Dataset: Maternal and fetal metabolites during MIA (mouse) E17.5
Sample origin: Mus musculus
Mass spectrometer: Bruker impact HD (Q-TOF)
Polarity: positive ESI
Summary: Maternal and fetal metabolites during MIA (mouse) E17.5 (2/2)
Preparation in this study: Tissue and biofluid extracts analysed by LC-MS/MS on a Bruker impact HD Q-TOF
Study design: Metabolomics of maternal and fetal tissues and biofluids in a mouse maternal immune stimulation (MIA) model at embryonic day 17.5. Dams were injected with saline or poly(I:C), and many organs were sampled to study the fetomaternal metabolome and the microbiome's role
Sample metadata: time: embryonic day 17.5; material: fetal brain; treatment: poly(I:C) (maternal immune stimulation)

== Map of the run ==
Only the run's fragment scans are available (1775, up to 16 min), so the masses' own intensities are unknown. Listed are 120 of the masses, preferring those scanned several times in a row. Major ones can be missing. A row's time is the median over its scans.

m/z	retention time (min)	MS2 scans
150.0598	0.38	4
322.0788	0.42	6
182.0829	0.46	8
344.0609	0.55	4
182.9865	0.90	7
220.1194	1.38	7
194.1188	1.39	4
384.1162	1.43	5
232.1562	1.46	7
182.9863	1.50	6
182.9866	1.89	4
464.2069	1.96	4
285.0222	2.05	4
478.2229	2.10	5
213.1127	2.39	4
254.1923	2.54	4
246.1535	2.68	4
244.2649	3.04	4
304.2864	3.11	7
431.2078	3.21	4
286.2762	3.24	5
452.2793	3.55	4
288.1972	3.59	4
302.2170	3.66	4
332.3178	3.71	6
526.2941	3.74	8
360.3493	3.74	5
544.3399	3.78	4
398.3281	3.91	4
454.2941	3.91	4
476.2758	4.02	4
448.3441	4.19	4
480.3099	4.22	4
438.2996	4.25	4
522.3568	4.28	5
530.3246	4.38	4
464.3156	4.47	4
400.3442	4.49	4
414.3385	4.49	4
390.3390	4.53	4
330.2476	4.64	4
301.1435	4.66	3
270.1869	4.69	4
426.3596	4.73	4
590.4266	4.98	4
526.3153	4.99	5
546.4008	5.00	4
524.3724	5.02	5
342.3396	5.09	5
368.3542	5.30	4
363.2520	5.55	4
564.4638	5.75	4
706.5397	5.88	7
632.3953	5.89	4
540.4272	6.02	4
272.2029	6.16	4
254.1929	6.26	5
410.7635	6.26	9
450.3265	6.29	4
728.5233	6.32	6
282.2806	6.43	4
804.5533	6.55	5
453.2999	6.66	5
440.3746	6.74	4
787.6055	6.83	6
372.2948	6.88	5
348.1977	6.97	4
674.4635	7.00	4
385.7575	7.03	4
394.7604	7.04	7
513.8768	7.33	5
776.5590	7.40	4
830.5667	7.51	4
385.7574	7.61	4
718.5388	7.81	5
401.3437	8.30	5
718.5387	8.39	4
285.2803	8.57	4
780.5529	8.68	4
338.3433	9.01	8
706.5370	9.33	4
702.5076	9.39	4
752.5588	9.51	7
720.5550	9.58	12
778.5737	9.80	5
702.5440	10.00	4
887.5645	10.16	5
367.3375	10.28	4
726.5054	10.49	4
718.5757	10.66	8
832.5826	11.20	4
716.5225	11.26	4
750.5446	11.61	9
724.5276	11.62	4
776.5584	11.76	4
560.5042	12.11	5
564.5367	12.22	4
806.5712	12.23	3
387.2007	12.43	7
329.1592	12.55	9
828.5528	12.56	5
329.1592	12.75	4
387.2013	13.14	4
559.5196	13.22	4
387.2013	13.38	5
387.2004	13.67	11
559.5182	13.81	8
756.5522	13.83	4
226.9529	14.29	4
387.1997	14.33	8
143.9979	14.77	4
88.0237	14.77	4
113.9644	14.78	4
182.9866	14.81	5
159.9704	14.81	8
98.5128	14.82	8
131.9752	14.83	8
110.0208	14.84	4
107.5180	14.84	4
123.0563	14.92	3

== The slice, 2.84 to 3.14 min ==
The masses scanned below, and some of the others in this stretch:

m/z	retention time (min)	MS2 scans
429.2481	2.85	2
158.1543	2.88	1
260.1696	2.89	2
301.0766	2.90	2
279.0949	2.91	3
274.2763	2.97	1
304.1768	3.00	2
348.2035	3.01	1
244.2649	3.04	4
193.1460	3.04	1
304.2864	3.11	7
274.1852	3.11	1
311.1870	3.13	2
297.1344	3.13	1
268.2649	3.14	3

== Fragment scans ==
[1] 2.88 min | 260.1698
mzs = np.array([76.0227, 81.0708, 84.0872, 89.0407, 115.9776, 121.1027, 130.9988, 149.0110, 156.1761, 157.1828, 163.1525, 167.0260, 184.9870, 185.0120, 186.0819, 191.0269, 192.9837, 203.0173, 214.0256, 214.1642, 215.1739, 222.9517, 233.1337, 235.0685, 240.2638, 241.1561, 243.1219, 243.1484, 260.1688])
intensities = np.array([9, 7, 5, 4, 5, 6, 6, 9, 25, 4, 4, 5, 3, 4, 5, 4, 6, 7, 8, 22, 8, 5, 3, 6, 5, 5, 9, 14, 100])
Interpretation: Best ion formula, uncertain: C13H26NO2S+. This scan alone may not settle the call.

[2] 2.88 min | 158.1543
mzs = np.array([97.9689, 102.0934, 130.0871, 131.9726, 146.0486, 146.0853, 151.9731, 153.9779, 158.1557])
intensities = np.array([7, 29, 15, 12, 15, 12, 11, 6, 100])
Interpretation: Best ion formula, uncertain: C9H20NO+.

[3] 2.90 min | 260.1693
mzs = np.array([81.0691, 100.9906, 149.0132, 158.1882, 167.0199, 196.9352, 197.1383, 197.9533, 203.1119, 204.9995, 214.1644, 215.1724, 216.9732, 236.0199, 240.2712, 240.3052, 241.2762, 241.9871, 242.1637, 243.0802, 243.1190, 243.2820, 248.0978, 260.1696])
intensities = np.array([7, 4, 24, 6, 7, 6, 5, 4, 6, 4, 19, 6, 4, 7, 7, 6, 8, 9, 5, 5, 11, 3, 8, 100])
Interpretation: Best ion formula, uncertain: C13H26NO2S+. This scan alone may not settle the call.

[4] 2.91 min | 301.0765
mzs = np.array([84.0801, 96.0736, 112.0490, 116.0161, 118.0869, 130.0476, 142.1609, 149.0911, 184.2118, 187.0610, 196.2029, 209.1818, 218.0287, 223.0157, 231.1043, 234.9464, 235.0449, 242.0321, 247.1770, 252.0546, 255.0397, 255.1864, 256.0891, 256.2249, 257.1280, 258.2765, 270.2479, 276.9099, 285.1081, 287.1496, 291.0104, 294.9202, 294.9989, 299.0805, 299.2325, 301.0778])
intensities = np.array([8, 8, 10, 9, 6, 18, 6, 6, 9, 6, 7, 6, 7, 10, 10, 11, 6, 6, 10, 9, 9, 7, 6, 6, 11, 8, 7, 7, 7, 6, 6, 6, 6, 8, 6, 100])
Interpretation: Small ions: 149.0911 C5H13N2O3+, 84.0801 C5H10N+. Commonly read as 84.0801 (lysine or pipecolate immonium), though other structures fit.

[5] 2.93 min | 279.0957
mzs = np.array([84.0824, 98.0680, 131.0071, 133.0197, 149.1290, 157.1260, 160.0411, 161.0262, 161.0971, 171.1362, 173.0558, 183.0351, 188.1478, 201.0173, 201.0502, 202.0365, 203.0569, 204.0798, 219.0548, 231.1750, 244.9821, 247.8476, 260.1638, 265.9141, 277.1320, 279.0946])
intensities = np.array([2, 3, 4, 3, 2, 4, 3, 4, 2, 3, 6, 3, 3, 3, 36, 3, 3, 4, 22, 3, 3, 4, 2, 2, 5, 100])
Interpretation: Best ion formula, uncertain: C18H16OP+.

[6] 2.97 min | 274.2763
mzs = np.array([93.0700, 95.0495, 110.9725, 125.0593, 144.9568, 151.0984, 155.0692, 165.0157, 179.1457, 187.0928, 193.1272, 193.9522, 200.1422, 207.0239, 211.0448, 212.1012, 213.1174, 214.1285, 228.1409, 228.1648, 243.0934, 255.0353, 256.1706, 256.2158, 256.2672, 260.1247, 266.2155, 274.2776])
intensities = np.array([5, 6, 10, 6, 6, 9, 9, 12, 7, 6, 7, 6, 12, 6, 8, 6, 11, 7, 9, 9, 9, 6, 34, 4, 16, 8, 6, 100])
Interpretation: Best ion formula, uncertain: C16H36NO2+. This scan alone may not settle the call.

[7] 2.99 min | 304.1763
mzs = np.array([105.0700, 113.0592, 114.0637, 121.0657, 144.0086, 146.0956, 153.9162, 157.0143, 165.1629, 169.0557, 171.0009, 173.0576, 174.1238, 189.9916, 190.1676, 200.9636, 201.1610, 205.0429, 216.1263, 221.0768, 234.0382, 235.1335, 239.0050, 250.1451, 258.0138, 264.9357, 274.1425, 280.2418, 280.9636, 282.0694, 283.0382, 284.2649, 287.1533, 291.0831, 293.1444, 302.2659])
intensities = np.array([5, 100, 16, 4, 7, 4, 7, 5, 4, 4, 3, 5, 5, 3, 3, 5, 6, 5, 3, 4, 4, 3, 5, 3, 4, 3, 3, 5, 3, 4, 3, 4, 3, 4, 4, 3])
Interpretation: Best ion formula, uncertain: C14H26NO6+. This scan alone may not settle the call.
Peaks:
- 105.0700: C8H9+
- 113.0592: C6H9O2+
- 121.0657: C8H9O+
- 146.0956: C10H12N+
- 157.0143: C6H5O5+

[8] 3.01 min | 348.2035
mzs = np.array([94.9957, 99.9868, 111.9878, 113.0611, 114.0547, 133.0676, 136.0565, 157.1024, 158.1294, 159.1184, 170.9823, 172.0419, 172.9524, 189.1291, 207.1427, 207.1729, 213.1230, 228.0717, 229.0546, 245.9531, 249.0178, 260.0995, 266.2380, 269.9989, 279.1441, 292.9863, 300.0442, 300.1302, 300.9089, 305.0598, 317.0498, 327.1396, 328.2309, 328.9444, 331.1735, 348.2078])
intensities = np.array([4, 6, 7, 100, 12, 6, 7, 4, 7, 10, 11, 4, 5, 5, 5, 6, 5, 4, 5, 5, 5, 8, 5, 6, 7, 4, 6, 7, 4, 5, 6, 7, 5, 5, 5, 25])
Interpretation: Best ion formula, uncertain: C16H30NO7+.
Peaks:
- 113.0611: C6H9O2+
- 157.1024: C12H13+
- 159.1184: C12H15+
- 172.0419: C10H6NO2+
- 189.1291: C13H17O+
- 207.1729: C14H23O+
- 279.1441: C12H23O7+
- 331.1735: C16H27O7+
Ranked candidates for C16H26O7 [M+NH4]+:
- Tetraethylene glycol dimethacrylate, C=C(C)C(=O)OCCOCCOCCOCCOC(=O)C(=C)C (39%)
- something else (61%)

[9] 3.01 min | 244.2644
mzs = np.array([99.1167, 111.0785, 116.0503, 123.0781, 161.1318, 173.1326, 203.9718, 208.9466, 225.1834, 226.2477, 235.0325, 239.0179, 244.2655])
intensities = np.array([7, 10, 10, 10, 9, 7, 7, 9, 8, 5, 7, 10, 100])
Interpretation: Best ion formula, uncertain: C15H34NO+. This scan alone may not settle the call.

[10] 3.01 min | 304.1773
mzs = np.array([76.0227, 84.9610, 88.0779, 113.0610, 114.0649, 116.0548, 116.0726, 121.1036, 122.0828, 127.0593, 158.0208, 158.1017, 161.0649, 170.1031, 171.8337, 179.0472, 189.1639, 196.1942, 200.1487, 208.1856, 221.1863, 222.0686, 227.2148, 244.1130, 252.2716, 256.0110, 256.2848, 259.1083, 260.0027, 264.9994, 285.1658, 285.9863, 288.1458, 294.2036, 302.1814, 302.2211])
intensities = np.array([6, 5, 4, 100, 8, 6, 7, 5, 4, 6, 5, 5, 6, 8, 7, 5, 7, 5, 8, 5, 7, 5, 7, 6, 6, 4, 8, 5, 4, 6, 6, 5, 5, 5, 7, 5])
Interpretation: The ion is C14H26NO6+. This scan alone may not settle the call.
Peaks:
- 88.0779: C4H10NO+
- 113.0610: C6H9O2+
- 116.0726: C5H10NO2+
- 121.1036: C9H13+
- 122.0828: C4H12NO3+
- 288.1458: C13H22NO6+

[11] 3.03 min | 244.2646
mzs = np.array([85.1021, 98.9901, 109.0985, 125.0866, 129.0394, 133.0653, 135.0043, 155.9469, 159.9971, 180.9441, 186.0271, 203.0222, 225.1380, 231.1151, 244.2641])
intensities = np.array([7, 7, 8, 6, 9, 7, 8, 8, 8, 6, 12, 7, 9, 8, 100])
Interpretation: Best ion formula, uncertain: C15H34NO+. This scan alone may not settle the call.

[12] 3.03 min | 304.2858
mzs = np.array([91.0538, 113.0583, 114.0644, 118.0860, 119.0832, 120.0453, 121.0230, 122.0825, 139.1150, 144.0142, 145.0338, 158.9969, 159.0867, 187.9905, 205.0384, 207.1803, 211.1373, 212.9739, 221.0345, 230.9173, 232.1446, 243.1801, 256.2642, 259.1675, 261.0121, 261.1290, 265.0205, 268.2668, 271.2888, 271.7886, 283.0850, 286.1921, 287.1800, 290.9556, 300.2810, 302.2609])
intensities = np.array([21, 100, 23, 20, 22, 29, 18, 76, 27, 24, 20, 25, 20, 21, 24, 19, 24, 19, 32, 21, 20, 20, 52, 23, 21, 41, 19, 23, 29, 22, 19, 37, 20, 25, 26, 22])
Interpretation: Mass differences fit 2 H2O to 268.2668. Small ions: 118.0860 C5H12NO2+. Ranked ion formulas (unconfirmed): C17H38NO3+, score 0.19.

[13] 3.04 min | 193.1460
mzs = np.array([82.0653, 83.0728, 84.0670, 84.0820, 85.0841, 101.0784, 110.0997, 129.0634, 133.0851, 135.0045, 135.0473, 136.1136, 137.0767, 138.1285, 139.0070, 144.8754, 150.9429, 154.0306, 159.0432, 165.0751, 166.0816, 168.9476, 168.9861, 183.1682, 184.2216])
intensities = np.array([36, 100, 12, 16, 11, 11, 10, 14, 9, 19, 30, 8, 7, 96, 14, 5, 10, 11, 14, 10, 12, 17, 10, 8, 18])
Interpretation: Small ions: 136.1136 C9H14N+, 84.0820 C5H10N+. Commonly read as 84.0820 (lysine or pipecolate immonium), though other structures fit.

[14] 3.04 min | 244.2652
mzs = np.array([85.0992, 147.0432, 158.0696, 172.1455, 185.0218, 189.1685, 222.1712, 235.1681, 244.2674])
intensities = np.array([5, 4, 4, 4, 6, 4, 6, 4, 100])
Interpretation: Best ion formula, uncertain: C15H34NO+. This scan alone may not settle the call.

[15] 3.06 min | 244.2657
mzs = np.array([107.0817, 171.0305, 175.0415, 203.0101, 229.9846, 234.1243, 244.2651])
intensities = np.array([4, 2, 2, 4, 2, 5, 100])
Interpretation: Best ion formula, uncertain: C15H34NO+. This scan alone may not settle the call.

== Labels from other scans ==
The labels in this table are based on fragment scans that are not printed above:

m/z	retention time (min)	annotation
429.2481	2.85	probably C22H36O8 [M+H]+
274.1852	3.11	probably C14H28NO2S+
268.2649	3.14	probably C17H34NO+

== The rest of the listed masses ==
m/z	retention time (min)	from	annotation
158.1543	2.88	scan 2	tentatively C9H20NO+
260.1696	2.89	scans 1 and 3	tentatively C13H26NO2S+
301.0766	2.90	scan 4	no label
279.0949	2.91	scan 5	tentatively C18H16OP+
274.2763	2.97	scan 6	tentatively C16H36NO2+
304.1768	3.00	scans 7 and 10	tentatively C14H26NO6+
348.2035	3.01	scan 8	tentatively C16H30NO7+
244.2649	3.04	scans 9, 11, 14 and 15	tentatively C15H34NO+
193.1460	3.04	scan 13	no label
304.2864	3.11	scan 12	no label
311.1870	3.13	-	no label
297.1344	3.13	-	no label